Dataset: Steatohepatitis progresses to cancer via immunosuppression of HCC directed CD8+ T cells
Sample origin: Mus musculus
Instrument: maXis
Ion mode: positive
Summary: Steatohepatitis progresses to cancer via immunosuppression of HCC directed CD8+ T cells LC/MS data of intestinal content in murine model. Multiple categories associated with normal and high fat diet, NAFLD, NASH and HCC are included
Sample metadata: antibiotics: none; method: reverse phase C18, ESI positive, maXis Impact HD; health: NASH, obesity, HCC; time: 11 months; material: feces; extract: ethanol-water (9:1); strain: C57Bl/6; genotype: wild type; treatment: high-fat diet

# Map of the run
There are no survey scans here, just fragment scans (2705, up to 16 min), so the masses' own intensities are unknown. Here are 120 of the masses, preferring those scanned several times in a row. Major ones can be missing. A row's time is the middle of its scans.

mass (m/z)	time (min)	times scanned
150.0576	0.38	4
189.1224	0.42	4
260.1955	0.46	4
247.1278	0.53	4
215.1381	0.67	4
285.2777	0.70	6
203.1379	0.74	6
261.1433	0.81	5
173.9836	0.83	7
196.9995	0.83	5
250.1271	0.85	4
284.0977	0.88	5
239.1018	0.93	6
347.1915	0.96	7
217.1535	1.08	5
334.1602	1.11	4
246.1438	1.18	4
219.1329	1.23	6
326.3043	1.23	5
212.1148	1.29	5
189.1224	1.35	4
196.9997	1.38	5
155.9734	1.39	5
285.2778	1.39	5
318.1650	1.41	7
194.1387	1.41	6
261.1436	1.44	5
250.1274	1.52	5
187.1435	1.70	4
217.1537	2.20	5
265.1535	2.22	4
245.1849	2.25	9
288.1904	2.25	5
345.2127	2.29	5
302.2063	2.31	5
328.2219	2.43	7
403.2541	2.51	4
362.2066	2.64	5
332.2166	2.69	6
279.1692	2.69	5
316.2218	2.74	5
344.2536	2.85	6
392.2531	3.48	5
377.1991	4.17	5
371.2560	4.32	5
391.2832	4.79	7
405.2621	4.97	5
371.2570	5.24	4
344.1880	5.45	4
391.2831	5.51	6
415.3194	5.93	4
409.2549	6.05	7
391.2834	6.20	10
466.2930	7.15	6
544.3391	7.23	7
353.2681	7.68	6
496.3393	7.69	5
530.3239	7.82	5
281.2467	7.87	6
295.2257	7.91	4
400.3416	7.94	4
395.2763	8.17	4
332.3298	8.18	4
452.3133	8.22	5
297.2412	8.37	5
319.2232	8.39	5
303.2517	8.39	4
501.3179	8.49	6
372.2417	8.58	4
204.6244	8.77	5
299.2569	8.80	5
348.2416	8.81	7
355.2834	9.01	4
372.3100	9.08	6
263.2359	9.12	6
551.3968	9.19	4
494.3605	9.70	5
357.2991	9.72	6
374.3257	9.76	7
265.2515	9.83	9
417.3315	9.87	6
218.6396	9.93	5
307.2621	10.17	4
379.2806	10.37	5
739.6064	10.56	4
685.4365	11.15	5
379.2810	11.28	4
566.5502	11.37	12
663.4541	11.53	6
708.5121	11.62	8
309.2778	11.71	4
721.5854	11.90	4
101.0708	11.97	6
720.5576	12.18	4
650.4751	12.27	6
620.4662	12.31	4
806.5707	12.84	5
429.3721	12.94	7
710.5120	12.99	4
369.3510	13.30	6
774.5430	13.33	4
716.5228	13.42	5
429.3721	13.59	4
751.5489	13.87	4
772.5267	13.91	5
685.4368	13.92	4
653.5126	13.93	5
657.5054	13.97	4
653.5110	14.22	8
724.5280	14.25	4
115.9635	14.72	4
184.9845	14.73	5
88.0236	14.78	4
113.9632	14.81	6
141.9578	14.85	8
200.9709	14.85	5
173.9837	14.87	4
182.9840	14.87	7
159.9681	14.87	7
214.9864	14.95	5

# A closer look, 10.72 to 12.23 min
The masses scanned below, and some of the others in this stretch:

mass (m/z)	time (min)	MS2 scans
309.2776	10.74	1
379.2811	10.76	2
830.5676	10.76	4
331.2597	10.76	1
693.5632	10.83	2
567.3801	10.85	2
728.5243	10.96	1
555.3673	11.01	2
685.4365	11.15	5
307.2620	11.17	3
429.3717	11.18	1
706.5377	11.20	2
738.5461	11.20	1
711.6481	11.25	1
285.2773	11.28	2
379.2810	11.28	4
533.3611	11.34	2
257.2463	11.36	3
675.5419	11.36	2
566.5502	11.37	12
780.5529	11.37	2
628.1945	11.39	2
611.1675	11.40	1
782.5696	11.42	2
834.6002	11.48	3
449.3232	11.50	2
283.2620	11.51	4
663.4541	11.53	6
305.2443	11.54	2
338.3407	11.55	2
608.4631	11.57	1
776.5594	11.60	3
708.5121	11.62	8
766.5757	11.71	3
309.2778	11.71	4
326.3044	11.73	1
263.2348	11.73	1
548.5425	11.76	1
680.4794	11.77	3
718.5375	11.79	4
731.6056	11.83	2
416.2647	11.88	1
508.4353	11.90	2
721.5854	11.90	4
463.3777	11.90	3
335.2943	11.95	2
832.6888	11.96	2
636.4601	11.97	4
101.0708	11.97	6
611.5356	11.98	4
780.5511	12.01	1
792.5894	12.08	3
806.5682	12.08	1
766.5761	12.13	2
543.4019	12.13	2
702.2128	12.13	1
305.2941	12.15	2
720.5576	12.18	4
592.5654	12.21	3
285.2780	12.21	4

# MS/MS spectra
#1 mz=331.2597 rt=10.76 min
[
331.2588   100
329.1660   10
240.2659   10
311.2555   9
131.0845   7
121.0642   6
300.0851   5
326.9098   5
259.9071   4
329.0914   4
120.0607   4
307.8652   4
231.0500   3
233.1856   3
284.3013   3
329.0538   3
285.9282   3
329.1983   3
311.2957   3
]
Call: Tentative composition C20H36NaO2+. This ion alone may not settle the call.

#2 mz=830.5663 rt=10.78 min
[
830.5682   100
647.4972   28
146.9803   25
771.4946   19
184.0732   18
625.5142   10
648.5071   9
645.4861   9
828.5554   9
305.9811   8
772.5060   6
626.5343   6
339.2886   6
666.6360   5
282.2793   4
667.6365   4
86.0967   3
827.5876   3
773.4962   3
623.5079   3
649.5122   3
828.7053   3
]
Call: Ion C46H82NNaO8P+, likely [M+Na]+ of C46H82NO8P; structure open. Likely class: Glycerophospholipids.
Peaks:
  86.0967 C5H12N+
  146.9803 C2H5NaO4P+
  282.2793 C18H36NO+
  339.2886 C21H39O3+
  771.4946 C43H73NaO8P+
  830.5682 C46H82NNaO8P+ (precursor)

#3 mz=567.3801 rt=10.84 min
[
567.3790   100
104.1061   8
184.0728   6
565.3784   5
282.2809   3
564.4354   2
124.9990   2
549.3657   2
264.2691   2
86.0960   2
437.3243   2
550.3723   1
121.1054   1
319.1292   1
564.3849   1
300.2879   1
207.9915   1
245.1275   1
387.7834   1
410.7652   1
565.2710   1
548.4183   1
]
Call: Low-mass fragments fit 104.1061 C5H14NO+, 86.0960 C5H12N+. Commonly read as 104.1061 (choline), though other structures fit. Formula: undetermined. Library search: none.

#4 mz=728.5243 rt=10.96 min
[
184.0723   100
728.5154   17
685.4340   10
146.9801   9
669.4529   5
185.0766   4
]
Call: Ion C40H75NO8P+, likely [M+H]+ of C40H74NO8P; structure open.
Peaks:
  184.0723 C5H15NO4P+
  728.5154 C40H75NO8P+ (precursor)

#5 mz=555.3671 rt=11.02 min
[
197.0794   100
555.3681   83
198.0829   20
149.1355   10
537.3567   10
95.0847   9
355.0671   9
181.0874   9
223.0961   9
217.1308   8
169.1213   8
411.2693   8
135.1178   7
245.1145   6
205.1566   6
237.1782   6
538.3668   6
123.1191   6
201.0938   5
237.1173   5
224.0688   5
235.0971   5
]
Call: Composition C34H51O6+; not identified further.
Peaks:
  95.0847 C7H11+
  169.1213 C10H17O2+
  197.0794 C10H13O4+
  205.1566 C14H21O+
  223.0961 C12H15O4+
  235.0971 C13H15O4+
  537.3567 C34H49O5+
  555.3681 C34H51O6+ (precursor)

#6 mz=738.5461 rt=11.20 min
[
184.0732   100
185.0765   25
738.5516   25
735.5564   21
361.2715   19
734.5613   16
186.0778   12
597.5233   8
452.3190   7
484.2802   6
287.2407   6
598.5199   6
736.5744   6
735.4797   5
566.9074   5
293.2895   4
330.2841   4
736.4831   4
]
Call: Tentative composition C42H77NO7P+. Likely class: Glycerophospholipids.
Peaks:
  184.0732 C5H15NO4P+
  361.2715 C23H37O3+
  484.2802 C25H43NO6P+
  597.5233 C40H69O3+
  598.5199 C39H68NO3+

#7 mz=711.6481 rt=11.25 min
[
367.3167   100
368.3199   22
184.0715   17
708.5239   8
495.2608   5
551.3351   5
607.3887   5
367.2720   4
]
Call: Tentative composition C42H88NaO6+. This scan alone may not settle the call.
Peaks:
  367.3167 C21H44NaO3+

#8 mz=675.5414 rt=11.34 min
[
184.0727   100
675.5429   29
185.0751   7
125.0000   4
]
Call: Lipid: SM 32:1;O2 (C37H75N2O6P, [M+H]+).
Peaks:
  125.0000 C2H6O4P+
  184.0727 C5H15NO4P+
  675.5429 C37H76N2O6P+ (precursor)

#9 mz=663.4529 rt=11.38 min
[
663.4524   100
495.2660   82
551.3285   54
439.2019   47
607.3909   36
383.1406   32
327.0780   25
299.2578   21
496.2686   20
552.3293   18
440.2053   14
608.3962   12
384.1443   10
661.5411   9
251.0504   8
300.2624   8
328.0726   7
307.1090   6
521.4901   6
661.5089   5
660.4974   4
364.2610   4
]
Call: Formula C42H63O4P, ion [M+H]+. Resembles Tris(2,4-di-tert-butylphenyl)phosphate (CC(C)(C)c1ccc(OP(=O)(Oc2ccc(C(C)(C)C)cc2C(C)(C)C)Oc2ccc(C(C)(C)C)cc2C(C)(C)C)c(C(C)(C)C)c1) but not peak for peak; possibly an isomer.
Peaks:
  383.1406 C22H24O4P+
  439.2019 C26H32O4P+
  495.2660 C30H40O4P+
  551.3285 C34H48O4P+
  607.3909 C38H56O4P+
  663.4524 C42H64O4P+ (precursor)

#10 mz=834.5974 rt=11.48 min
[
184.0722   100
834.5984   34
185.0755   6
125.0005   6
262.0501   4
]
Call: Lipid: PC 40:6 (C48H84NO8P, [M+H]+).
Peaks:
  125.0005 C2H6O4P+
  184.0722 C5H15NO4P+
  834.5984 C48H85NO8P+ (precursor)

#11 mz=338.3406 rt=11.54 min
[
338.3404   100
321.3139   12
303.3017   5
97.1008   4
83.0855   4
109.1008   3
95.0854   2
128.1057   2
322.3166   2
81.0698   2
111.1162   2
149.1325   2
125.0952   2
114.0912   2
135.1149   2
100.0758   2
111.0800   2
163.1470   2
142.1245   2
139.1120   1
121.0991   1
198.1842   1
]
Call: C22H43NO, seen as [M+H]+: FA 22:1 amide.
Peaks:
  81.0698 C6H9+
  83.0855 C6H11+
  95.0854 C7H11+
  97.1008 C7H13+
  100.0758 C5H10NO+
  109.1008 C8H13+
  111.0800 C7H11O+
  111.1162 C8H15+
  114.0912 C6H12NO+
  125.0952 C8H13O+
  128.1057 C7H14NO+
  139.1120 C9H15O+
  149.1325 C11H17+
  163.1470 C12H19+
  198.1842 C12H24NO+
  303.3017 C22H39+
  321.3139 C22H41O+
  338.3404 C22H44NO+ (precursor)

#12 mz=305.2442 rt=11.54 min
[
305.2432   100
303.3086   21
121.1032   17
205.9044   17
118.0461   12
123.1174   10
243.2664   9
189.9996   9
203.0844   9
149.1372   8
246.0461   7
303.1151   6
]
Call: Composition C18H34NaO2+; not identified further. This ion alone may not settle the call.

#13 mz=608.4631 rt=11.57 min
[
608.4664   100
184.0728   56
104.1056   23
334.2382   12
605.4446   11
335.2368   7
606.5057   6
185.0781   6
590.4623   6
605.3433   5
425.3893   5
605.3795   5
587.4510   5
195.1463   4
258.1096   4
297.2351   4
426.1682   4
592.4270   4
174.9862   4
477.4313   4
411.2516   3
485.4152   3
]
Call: LPC 24:0, C32H66NO7P, [M+H]+; lysophosphatidylcholine by its class-specific fragments.
Peaks:
  104.1056 C5H14NO+
  184.0728 C5H15NO4P+
  258.1096 C8H21NO6P+
  334.2382 C20H32NO3+
  411.2516 C19H40O7P+
  477.4313 C31H57O3+
  608.4664 C32H67NO7P+ (precursor)

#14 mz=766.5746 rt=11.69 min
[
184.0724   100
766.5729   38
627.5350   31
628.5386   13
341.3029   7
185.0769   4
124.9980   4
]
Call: [M+H]+ of PC O-36:5, C44H80NO7P (rule-based lipid annotation).
Peaks:
  184.0724 C5H15NO4P+
  341.3029 C21H41O3+
  627.5350 C41H71O4+
  766.5729 C44H81NO7P+ (precursor)

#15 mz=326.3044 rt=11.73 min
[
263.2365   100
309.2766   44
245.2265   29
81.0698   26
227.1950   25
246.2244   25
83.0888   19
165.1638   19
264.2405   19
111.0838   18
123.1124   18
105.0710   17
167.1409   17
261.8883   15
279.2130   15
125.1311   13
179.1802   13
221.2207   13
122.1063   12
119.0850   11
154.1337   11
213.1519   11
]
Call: Composition C20H40NO2+; not identified further.
Peaks:
  81.0698 C6H9+
  119.0850 C9H11+
  125.1311 C9H17+
  165.1638 C12H21+
  179.1802 C13H23+
  245.2265 C18H29+
  263.2365 C18H31O+
  309.2766 C20H37O2+

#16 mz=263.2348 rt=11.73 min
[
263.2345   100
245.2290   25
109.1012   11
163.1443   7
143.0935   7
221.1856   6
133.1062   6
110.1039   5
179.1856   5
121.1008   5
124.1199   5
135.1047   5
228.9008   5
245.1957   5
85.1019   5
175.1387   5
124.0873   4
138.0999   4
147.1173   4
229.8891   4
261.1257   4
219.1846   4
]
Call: Composition C18H31O+; not identified further. This scan alone may not settle the call.

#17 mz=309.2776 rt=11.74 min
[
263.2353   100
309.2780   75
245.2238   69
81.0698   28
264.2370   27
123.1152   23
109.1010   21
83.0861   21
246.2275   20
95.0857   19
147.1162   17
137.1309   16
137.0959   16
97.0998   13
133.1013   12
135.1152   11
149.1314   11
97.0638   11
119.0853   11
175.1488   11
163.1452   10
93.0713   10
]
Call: Composition C20H37O2+; not identified further. Likely class: Fatty Acyls.
Peaks:
  81.0698 C6H9+
  83.0861 C6H11+
  95.0857 C7H11+
  97.0638 C6H9O+
  97.0998 C7H13+
  109.1010 C8H13+
  119.0853 C9H11+
  123.1152 C9H15+
  133.1013 C10H13+
  137.0959 C9H13O+
  137.1309 C10H17+
  147.1162 C11H15+
  149.1314 C11H17+
  245.2238 C18H29+
  263.2353 C18H31O+
  309.2780 C20H37O2+ (precursor)

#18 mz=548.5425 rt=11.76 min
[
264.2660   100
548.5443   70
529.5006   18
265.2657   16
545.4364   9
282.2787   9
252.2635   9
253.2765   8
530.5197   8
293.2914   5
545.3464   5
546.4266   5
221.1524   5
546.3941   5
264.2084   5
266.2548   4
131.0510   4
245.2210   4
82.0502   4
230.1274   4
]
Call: Tentative formulas, best first: C36H70NO2+ 0.90. Under C36H70NO2+: assigned ions: 282.2787 C18H36NO+, 264.2660 C18H34N+, 221.1524 C14H21O2+. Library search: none.

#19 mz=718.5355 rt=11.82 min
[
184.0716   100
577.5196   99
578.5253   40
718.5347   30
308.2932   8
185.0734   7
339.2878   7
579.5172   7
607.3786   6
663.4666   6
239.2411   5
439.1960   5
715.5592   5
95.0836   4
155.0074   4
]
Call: Composition C39H77NO8P+; not identified further. Likely class: Glycerophospholipids.
Peaks:
  184.0716 C5H15NO4P+
  308.2932 C20H38NO+
  339.2878 C21H39O3+
  577.5196 C37H69O4+
  718.5347 C39H77NO8P+ (precursor)

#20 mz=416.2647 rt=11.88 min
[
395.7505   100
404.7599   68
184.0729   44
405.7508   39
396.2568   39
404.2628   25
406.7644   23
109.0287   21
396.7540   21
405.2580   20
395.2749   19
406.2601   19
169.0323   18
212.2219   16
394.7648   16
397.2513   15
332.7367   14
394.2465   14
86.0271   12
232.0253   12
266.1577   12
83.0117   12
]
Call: Precursor loses HF to 396.2568. Low-mass fragments fit 109.0287 C6H5O2+. Formula: undetermined. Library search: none.

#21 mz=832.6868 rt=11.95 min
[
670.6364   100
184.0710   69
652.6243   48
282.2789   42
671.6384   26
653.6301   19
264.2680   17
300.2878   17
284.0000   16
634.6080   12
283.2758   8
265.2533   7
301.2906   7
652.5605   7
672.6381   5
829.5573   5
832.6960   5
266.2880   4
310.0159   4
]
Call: Precursor loses C6H10O5 to 670.6364, C6H12O6 to 652.6243. Formula: undetermined. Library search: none.

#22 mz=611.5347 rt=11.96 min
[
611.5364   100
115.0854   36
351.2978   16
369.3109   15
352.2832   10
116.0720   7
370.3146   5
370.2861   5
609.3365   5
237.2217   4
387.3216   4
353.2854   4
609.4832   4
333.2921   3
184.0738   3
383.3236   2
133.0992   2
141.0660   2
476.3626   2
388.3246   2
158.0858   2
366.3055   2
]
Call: Ion C36H71N2O5+, likely [M+H]+ of C36H70N2O5; structure open. Likely class: Carboxylic acids and derivatives.
Peaks:
  115.0854 C5H11N2O+
  141.0660 C6H9N2O2+
  237.2217 C16H29O+
  351.2978 C21H39N2O2+
  352.2832 C21H38NO3+
  369.3109 C21H41N2O3+
  383.3236 C22H43N2O3+
  387.3216 C21H43N2O4+
  611.5364 C36H71N2O5+ (precursor)
Candidates for C36H70N2O5 [M+H]+, with the chance of each:
  CCCCCCCCCCCCCC(CC(=O)NC(CCCN)C(=O)O)OC(=O)CCCCCCCCCCCC(C)C (in silico): 8%
  CCCCCCCCCCCCCCC(=O)OC(CCCCCCCCCCCCC)CC(=O)NC(CCCN)C(=O)O (in silico): 3%
  CC(C)CCCCCCCCCCCC(=O)OC(CCCCCCCCCCC(C)C)CC(=O)NC(CCCN)C(=O)O (in silico): 3%
  something else: 86%

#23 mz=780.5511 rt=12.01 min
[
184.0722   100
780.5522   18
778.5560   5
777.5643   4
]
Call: Fragments are those of a phosphatidylcholine. Mass fits PC 36:5, C44H78NO8P, as [M+H]+.
Peaks:
  184.0722 C5H15NO4P+
  780.5522 C44H79NO8P+ (precursor)

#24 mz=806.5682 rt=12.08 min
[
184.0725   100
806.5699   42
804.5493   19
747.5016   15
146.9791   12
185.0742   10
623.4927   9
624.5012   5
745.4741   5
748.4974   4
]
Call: Ion C46H81NO8P+, likely [M+H]+ of C46H80NO8P; structure open.
Peaks:
  184.0725 C5H15NO4P+
  806.5699 C46H81NO8P+ (precursor)

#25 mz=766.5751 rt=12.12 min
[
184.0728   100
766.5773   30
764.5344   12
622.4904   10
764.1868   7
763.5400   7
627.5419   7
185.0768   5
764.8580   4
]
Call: ether phosphatidylcholine; PC O-36:5; C44H80NO7P; [M+H]+.
Peaks:
  184.0728 C5H15NO4P+
  766.5773 C44H81NO7P+ (precursor)

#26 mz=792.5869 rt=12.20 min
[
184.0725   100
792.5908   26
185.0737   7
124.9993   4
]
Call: [M+H]+ of PC O-38:6, C46H82NO7P (rule-based lipid annotation). Only the total of carbons and double bonds is known.
Peaks:
  124.9993 C2H6O4P+
  184.0725 C5H15NO4P+
  792.5908 C46H83NO7P+ (precursor)

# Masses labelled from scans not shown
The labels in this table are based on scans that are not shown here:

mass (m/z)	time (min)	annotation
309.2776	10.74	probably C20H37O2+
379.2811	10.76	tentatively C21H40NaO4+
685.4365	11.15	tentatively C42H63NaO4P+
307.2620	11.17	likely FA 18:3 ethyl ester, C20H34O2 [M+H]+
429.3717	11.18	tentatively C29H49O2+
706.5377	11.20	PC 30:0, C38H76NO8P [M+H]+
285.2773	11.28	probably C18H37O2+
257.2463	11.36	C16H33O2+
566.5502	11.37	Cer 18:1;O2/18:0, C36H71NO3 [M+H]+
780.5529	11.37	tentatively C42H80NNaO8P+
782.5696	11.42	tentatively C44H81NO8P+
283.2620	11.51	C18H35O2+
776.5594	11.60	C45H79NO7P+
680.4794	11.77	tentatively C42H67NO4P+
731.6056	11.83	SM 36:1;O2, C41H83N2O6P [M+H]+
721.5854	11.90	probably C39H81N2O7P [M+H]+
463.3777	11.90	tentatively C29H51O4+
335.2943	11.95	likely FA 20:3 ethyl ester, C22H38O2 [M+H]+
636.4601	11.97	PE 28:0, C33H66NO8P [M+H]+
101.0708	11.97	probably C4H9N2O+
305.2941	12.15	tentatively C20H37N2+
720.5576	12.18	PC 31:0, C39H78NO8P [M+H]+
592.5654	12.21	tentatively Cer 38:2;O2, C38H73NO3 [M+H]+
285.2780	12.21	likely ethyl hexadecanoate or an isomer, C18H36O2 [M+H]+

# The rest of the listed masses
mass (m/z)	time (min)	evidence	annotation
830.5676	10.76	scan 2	probably C46H82NO8P [M+Na]+
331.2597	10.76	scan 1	tentatively C20H36NaO2+
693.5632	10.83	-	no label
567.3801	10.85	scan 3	no label
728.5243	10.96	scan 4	probably C40H74NO8P [M+H]+
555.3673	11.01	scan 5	C34H51O6+
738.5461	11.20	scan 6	tentatively C42H77NO7P+
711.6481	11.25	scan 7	tentatively C42H88NaO6+
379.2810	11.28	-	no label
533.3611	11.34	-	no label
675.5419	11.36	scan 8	SM 32:1;O2, C37H75N2O6P [M+H]+
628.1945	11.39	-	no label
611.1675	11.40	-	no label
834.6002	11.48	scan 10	PC 40:6, C48H84NO8P [M+H]+
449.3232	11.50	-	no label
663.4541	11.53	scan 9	tentatively Tris(2,4-di-tert-butylphenyl)phosphate or an isomer, C42H63O4P [M+H]+, usually a lab contaminant
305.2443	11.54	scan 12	probably C18H34NaO2+
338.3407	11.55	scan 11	putatively FA 22:1 amide, C22H43NO [M+H]+, usually a lab contaminant
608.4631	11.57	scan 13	LPC 24:0, C32H66NO7P [M+H]+
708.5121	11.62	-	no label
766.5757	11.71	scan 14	PC O-36:5, C44H80NO7P [M+H]+
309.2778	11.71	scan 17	C20H37O2+
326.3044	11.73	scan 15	C20H40NO2+
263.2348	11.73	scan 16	probably C18H31O+
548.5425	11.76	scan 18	no label
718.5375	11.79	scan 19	C39H77NO8P+
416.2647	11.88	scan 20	no label
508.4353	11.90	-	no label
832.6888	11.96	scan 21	no label
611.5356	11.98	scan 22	probably C36H70N2O5 [M+H]+
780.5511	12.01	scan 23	PC 36:5, C44H78NO8P [M+H]+
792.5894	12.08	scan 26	PC O-38:6, C46H82NO7P [M+H]+
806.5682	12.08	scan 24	probably C46H80NO8P [M+H]+
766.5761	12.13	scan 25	PC O-36:5, C44H80NO7P [M+H]+
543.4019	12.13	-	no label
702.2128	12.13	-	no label